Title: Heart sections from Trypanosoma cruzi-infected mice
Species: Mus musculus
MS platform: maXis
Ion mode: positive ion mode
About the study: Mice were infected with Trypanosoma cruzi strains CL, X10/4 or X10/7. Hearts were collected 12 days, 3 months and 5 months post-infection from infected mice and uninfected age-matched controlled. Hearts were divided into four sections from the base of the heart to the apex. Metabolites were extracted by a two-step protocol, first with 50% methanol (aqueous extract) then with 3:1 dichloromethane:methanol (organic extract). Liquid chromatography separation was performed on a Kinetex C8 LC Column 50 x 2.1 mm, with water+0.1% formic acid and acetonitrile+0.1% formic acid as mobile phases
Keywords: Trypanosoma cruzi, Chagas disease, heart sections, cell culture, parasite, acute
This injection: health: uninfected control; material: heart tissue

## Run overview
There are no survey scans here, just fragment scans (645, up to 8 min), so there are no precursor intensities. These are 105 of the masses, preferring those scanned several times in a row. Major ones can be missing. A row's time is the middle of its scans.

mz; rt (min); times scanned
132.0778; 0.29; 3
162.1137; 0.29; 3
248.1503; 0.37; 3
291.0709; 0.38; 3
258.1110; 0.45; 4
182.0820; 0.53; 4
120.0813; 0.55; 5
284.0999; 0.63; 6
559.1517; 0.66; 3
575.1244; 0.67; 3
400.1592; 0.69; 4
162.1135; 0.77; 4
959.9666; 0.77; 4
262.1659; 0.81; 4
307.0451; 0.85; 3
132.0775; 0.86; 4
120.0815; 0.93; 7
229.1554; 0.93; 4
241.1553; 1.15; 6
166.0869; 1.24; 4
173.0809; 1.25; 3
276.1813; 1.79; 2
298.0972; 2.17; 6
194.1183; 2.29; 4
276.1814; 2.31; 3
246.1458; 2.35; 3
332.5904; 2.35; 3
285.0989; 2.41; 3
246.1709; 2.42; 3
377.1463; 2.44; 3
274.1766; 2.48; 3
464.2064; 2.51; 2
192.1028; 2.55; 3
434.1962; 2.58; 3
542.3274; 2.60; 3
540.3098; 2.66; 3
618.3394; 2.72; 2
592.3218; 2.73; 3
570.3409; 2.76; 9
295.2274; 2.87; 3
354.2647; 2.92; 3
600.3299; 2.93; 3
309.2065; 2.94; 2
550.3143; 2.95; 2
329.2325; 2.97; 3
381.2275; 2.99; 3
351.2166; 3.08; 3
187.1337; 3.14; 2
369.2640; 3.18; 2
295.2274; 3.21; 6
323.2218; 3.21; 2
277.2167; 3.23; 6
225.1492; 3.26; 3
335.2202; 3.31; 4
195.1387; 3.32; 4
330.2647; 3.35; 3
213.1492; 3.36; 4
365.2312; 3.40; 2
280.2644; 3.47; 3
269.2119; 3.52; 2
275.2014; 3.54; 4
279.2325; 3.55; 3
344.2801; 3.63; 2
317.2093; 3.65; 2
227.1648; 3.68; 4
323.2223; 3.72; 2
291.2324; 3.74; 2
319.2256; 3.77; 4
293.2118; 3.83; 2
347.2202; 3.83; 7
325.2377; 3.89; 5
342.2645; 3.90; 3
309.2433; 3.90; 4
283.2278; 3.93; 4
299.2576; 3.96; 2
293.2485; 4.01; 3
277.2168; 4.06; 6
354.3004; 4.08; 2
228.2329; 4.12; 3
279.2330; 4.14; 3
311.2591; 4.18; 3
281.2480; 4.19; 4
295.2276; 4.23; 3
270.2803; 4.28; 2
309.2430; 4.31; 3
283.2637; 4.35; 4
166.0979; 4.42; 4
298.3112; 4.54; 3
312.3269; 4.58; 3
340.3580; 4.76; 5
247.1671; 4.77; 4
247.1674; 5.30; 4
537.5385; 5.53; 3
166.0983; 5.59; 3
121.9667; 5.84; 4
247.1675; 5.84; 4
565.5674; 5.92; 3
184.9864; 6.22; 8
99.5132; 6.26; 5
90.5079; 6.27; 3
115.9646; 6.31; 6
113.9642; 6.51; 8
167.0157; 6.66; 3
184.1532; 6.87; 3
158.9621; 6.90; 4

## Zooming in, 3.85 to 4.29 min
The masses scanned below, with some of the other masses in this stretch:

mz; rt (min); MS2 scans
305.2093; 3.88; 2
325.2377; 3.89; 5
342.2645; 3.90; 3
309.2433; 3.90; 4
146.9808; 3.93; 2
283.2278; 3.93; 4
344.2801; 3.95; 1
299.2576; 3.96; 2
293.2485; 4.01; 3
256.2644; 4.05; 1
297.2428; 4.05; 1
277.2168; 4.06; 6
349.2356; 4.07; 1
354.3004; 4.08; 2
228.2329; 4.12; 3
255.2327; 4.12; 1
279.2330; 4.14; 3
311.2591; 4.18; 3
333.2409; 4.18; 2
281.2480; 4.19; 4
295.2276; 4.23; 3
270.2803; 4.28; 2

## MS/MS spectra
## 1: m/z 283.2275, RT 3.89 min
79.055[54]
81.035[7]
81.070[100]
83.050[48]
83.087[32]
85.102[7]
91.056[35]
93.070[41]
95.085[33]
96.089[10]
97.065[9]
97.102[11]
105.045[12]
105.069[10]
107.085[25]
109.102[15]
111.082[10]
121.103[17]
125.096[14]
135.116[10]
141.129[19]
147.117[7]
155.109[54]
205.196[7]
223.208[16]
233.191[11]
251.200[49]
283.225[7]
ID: Ion formula probably C17H31O3+.
Annotated peaks: 79.055 = C6H7+ | 81.035 = C5H5O+ | 81.070 = C6H9+ | 83.050 = C5H7O+ | 85.102 = C6H13+ | 91.056 = C7H7+ | 93.070 = C7H9+ | 95.085 = C7H11+ | 97.065 = C6H9O+ | 97.102 = C7H13+ | 105.069 = C8H9+ | 107.085 = C8H11+ | 109.102 = C8H13+ | 121.103 = C9H13+ | 125.096 = C8H13O+ | 135.116 = C10H15+ | 147.117 = C11H15+ | 205.196 = C15H25+ (loss of C2H6O3) | 233.191 = C16H25O+ | 251.200 = C16H27O2+ (loss of CH4O) | 283.225 = precursor

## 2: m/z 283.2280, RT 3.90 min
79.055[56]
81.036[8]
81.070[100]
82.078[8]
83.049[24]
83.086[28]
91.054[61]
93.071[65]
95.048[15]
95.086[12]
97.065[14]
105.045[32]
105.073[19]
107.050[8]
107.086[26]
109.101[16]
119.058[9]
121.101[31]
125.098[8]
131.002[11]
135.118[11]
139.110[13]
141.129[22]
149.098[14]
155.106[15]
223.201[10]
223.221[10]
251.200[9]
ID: Ion formula probably C17H31O3+.
Annotated peaks: 79.055 = C6H7+ | 81.070 = C6H9+ | 83.049 = C5H7O+ | 83.086 = C6H11+ | 91.054 = C7H7+ | 93.071 = C7H9+ | 95.048 = C6H7O+ | 95.086 = C7H11+ | 97.065 = C6H9O+ | 107.086 = C8H11+ | 109.101 = C8H13+ | 121.101 = C9H13+ | 135.118 = C10H15+ | 141.129 = C9H17O+ | 149.098 = C10H13O+ | 155.106 = C9H15O2+ | 251.200 = C16H27O2+ (loss of CH4O)

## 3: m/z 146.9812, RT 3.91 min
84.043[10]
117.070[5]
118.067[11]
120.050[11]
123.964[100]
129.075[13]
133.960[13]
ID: Likely inorganic or metal-containing ion.

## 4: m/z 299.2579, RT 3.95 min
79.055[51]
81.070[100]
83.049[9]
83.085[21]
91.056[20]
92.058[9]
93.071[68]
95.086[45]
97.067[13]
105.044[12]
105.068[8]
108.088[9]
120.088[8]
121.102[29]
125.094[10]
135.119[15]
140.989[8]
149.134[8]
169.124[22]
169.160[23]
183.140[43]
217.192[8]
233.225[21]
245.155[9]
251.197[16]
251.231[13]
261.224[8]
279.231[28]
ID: Composition C18H35O3+; not identified further.
Annotated peaks: 79.055 = C6H7+ | 81.070 = C6H9+ | 83.049 = C5H7O+ | 83.085 = C6H11+ | 93.071 = C7H9+ | 95.086 = C7H11+ | 121.102 = C9H13+ | 149.134 = C11H17+ | 169.124 = C10H17O2+ | 169.160 = C11H21O+ | 233.225 = C17H29+

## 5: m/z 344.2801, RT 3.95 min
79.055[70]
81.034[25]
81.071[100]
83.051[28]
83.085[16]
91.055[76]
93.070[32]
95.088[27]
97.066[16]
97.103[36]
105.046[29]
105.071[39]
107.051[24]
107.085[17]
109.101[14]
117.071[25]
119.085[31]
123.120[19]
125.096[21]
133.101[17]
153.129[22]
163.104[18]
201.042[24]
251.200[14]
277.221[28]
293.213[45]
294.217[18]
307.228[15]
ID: Ion formula probably C19H38NO4+.
Annotated peaks: 79.055 = C6H7+ | 81.034 = C5H5O+ | 81.071 = C6H9+ | 83.085 = C6H11+ | 91.055 = C7H7+ | 93.070 = C7H9+ | 97.066 = C6H9O+ | 97.103 = C7H13+ | 105.071 = C8H9+ | 107.085 = C8H11+ | 109.101 = C8H13+ | 117.071 = C9H9+ | 119.085 = C9H11+ | 125.096 = C8H13O+ | 133.101 = C10H13+ | 251.200 = C16H27O2+

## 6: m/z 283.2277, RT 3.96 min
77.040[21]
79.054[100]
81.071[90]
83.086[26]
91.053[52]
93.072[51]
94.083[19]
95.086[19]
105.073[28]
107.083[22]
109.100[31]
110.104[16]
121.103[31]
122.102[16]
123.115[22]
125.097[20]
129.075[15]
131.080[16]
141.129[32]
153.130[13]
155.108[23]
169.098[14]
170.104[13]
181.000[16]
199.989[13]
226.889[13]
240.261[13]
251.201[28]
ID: Ion formula probably C17H31O3+.
Annotated peaks: 77.040 = C6H5+ | 79.054 = C6H7+ | 81.071 = C6H9+ | 83.086 = C6H11+ | 91.053 = C7H7+ | 95.086 = C7H11+ | 109.100 = C8H13+ | 121.103 = C9H13+ | 125.097 = C8H13O+ | 155.108 = C9H15O2+ | 251.201 = C16H27O2+ (loss of CH4O)

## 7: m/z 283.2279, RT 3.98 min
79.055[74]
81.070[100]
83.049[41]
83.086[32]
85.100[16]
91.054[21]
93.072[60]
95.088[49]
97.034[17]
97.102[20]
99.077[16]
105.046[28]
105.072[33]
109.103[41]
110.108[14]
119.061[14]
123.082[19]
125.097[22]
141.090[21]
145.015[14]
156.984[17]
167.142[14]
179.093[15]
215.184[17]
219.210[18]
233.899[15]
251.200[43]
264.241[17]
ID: Ion formula probably C17H31O3+.
Annotated peaks: 79.055 = C6H7+ | 81.070 = C6H9+ | 83.049 = C5H7O+ | 83.086 = C6H11+ | 85.100 = C6H13+ | 91.054 = C7H7+ | 97.102 = C7H13+ | 105.072 = C8H9+ | 123.082 = C8H11O+ | 125.097 = C8H13O+ | 141.090 = C8H13O2+ | 167.142 = C11H19O+ | 219.210 = C16H27+ (loss of CH2O2 + H2O) | 251.200 = C16H27O2+ (loss of CH4O)

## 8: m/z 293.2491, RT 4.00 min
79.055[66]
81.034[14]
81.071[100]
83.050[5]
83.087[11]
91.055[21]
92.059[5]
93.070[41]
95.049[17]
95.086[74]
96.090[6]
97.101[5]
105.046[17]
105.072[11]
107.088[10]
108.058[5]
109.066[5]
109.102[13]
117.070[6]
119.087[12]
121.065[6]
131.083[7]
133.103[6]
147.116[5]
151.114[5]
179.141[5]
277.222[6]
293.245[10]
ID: Composition C19H33O2+; not identified further.
Annotated peaks: 79.055 = C6H7+ | 81.034 = C5H5O+ | 81.071 = C6H9+ | 83.050 = C5H7O+ | 83.087 = C6H11+ | 91.055 = C7H7+ | 93.070 = C7H9+ | 95.049 = C6H7O+ | 95.086 = C7H11+ | 97.101 = C7H13+ | 105.072 = C8H9+ | 109.066 = C7H9O+ | 109.102 = C8H13+ | 117.070 = C9H9+ | 119.087 = C9H11+ | 121.065 = C8H9O+ | 147.116 = C11H15+ | 151.114 = C10H15O+ | 293.245 = precursor

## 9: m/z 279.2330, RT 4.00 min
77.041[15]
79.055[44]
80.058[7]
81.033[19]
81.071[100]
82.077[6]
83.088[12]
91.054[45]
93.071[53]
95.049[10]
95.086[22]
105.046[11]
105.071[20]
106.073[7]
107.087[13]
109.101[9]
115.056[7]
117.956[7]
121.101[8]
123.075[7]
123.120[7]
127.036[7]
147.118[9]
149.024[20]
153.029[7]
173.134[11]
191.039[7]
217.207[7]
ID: Composition C18H31O2+; not identified further.
Annotated peaks: 79.055 = C6H7+ | 81.033 = C5H5O+ | 81.071 = C6H9+ | 91.054 = C7H7+ | 93.071 = C7H9+ | 95.049 = C6H7O+ | 95.086 = C7H11+ | 105.071 = C8H9+ | 107.087 = C8H11+ | 109.101 = C8H13+ | 115.056 = C9H7+ | 121.101 = C9H13+ | 147.118 = C11H15+

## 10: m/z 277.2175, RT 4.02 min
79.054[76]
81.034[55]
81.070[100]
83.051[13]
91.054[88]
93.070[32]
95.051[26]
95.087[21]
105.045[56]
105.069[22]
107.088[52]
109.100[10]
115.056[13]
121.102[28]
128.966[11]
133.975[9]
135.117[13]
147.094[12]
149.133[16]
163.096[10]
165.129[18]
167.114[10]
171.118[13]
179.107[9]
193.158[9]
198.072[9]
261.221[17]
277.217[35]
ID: Composition C18H29O2+; not identified further.
Annotated peaks: 79.054 = C6H7+ | 81.034 = C5H5O+ | 81.070 = C6H9+ | 91.054 = C7H7+ | 93.070 = C7H9+ | 95.087 = C7H11+ | 105.069 = C8H9+ | 121.102 = C9H13+ | 135.117 = C10H15+ | 149.133 = C11H17+ | 165.129 = C11H17O+ | 179.107 = C11H15O2+ (loss of C7H14) | 193.158 = C13H21O+ (loss of C5H8O) | 277.217 = precursor

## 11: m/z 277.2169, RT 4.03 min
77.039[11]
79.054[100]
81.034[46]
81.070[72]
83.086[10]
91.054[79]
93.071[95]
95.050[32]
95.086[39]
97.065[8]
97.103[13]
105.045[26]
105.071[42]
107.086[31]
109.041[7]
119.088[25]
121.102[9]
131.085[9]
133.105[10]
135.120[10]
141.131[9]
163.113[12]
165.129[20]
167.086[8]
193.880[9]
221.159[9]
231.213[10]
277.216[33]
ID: Composition C18H29O2+; not identified further.
Annotated peaks: 77.039 = C6H5+ | 79.054 = C6H7+ | 81.034 = C5H5O+ | 81.070 = C6H9+ | 83.086 = C6H11+ | 91.054 = C7H7+ | 93.071 = C7H9+ | 95.050 = C6H7O+ | 95.086 = C7H11+ | 97.065 = C6H9O+ | 105.071 = C8H9+ | 107.086 = C8H11+ | 121.102 = C9H13+ | 131.085 = C10H11+ | 163.113 = C11H15O+ | 165.129 = C11H17O+ | 231.213 = C17H27+ (loss of CH2O2) | 277.216 = precursor

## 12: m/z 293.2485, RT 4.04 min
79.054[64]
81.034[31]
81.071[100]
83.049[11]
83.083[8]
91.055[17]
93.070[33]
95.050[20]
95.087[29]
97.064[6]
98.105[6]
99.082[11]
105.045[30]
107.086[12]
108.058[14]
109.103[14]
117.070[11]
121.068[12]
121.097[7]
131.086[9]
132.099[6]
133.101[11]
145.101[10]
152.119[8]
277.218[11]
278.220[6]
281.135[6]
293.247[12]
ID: Composition C19H33O2+; not identified further.
Annotated peaks: 79.054 = C6H7+ | 81.034 = C5H5O+ | 81.071 = C6H9+ | 83.049 = C5H7O+ | 91.055 = C7H7+ | 93.070 = C7H9+ | 95.050 = C6H7O+ | 95.087 = C7H11+ | 97.064 = C6H9O+ | 99.082 = C6H11O+ | 107.086 = C8H11+ | 109.103 = C8H13+ | 117.070 = C9H9+ | 131.086 = C10H11+ | 133.101 = C10H13+ | 145.101 = C11H13+ | 277.218 = C18H29O2+ (loss of CH4) | 293.247 = precursor

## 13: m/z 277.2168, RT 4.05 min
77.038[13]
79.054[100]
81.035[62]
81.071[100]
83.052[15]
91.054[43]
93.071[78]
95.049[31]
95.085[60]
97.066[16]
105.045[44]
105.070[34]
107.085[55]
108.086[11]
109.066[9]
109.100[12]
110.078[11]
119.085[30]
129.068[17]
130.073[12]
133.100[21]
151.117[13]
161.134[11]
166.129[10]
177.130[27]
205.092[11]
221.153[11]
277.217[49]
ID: Composition C18H29O2+; not identified further.
Annotated peaks: 77.038 = C6H5+ | 79.054 = C6H7+ | 81.035 = C5H5O+ | 81.071 = C6H9+ | 91.054 = C7H7+ | 93.071 = C7H9+ | 95.049 = C6H7O+ | 95.085 = C7H11+ | 97.066 = C6H9O+ | 105.070 = C8H9+ | 107.085 = C8H11+ | 109.066 = C7H9O+ | 109.100 = C8H13+ | 119.085 = C9H11+ | 129.068 = C10H9+ | 133.100 = C10H13+ | 161.134 = C12H17+ | 221.153 = C14H21O2+ (loss of C4H8) | 277.217 = precursor

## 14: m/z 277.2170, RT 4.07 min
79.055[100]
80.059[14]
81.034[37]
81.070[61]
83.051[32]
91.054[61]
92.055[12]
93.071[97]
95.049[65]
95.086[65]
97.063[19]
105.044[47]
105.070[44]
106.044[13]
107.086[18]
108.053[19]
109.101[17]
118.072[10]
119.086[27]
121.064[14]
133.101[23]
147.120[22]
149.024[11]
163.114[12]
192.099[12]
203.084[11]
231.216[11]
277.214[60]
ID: Composition C18H29O2+; not identified further.
Annotated peaks: 79.055 = C6H7+ | 81.034 = C5H5O+ | 81.070 = C6H9+ | 83.051 = C5H7O+ | 91.054 = C7H7+ | 93.071 = C7H9+ | 95.049 = C6H7O+ | 95.086 = C7H11+ | 97.063 = C6H9O+ | 105.070 = C8H9+ | 107.086 = C8H11+ | 109.101 = C8H13+ | 119.086 = C9H11+ | 121.064 = C8H9O+ | 133.101 = C10H13+ | 277.214 = precursor

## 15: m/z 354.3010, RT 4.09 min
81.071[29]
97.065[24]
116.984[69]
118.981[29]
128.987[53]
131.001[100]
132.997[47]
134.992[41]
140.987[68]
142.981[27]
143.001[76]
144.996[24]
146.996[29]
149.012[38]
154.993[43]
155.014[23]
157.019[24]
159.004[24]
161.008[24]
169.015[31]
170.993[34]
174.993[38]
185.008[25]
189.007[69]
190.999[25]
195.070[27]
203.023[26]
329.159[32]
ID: Composition C21H40NO3+; not identified further. A better scan would help confirm this. Much of the strong signal is not assigned to this ion.

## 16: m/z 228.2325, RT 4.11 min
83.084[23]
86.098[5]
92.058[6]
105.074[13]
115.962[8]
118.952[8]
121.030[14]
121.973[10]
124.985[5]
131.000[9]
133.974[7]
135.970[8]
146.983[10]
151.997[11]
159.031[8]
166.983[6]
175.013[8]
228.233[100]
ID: Ion formula probably C14H30NO+.

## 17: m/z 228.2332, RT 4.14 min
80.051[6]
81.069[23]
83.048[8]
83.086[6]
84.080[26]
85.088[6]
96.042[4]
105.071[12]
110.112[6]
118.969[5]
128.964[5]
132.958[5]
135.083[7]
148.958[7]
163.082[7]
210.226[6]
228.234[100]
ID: Ion formula probably C14H30NO+.

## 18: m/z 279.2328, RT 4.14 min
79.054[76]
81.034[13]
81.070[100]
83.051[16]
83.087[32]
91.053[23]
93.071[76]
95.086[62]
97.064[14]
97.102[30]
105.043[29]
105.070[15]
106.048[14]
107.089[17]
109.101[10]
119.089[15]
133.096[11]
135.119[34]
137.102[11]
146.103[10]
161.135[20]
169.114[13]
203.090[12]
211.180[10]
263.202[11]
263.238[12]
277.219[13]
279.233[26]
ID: Composition C18H31O2+; not identified further.
Annotated peaks: 79.054 = C6H7+ | 81.034 = C5H5O+ | 81.070 = C6H9+ | 83.087 = C6H11+ | 91.053 = C7H7+ | 93.071 = C7H9+ | 95.086 = C7H11+ | 97.064 = C6H9O+ | 97.102 = C7H13+ | 105.070 = C8H9+ | 109.101 = C8H13+ | 263.202 = C17H27O2+ (loss of CH4) | 279.233 = precursor

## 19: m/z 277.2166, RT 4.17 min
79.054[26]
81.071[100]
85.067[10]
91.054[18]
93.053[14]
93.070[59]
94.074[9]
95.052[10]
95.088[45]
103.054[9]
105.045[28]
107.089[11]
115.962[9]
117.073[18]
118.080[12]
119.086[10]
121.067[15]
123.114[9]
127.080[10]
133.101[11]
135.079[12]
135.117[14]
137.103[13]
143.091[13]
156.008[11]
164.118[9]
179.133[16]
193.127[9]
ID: Composition C18H29O2+; not identified further.
Annotated peaks: 79.054 = C6H7+ | 81.071 = C6H9+ | 91.054 = C7H7+ | 93.070 = C7H9+ | 103.054 = C8H7+ | 119.086 = C9H11+ | 133.101 = C10H13+ | 135.117 = C10H15+
Candidates for C18H28O2 [M+H]+, with the chance of each: 19-Nor-5-androstenediol, CC12CCC3C4CCC(O)CC4=CCC3C1CCC2O: 25% | Bolandiol, CC12CCC3C4CCC(O)C=C4CCC3C1CCC2O: 15% | CC12CCC3C4CC=C(O)CC4CCC3C1CCC2O: 3% | none of these: 57%

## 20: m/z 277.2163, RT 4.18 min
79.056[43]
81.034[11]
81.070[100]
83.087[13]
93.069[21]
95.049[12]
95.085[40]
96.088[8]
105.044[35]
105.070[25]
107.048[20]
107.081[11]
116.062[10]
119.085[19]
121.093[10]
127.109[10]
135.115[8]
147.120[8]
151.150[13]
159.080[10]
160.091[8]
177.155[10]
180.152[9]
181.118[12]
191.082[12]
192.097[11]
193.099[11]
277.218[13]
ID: Composition C18H29O2+; not identified further.
Annotated peaks: 81.034 = C5H5O+ | 81.070 = C6H9+ | 83.087 = C6H11+ | 93.069 = C7H9+ | 95.049 = C6H7O+ | 95.085 = C7H11+ | 105.070 = C8H9+ | 107.048 = C7H7O+ | 119.085 = C9H11+ | 277.218 = precursor
Candidates for C18H28O2 [M+H]+, with the chance of each: Bolandiol, CC12CCC3C4CCC(O)C=C4CCC3C1CCC2O: 10% | 19-Nor-5-androstenediol, CC12CCC3C4CCC(O)CC4=CCC3C1CCC2O: 10% | none of these: 80%

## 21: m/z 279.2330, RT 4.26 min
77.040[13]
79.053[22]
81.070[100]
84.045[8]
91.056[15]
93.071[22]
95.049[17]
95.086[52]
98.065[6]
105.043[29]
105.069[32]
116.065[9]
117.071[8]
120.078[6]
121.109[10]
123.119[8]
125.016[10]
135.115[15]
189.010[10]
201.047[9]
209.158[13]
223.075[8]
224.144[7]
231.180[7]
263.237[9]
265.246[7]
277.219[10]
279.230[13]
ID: Composition C18H31O2+; not identified further.
Annotated peaks: 77.040 = C6H5+ | 79.053 = C6H7+ | 81.070 = C6H9+ | 91.056 = C7H7+ | 93.071 = C7H9+ | 95.049 = C6H7O+ | 95.086 = C7H11+ | 105.069 = C8H9+ | 117.071 = C9H9+ | 279.230 = precursor

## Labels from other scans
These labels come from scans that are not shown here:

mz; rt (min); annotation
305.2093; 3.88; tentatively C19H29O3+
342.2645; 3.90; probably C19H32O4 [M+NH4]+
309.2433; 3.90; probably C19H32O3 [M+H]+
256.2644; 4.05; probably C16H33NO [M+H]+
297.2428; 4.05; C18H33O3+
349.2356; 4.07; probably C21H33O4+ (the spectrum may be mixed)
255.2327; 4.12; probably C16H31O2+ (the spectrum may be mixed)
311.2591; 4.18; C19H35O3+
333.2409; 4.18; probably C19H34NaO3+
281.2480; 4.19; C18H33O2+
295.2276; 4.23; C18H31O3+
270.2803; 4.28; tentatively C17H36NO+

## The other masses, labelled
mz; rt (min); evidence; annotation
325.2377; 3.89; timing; probably [M+H]+ of the molecule that gives 342.2645 (C19H32O4)
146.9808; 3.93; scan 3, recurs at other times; probably an inorganic or metal-containing ion (perhaps background, or a peak's tail)
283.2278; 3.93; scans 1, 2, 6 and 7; tentatively C17H31O3+
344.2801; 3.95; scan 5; tentatively C19H38NO4+
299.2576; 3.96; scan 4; C18H35O3+
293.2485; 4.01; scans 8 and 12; C19H33O2+
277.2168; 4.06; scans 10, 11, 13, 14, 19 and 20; C18H29O2+
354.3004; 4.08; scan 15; probably C21H40NO3+ (the spectrum may be mixed)
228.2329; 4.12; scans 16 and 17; tentatively C14H30NO+
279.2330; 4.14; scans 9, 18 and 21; C18H31O2+

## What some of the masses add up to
- At 3.90 min, 2 masses probably come from one molecule, C19H32O4: 342.2645 [M+NH4]+ and 325.2377 [M+H]+.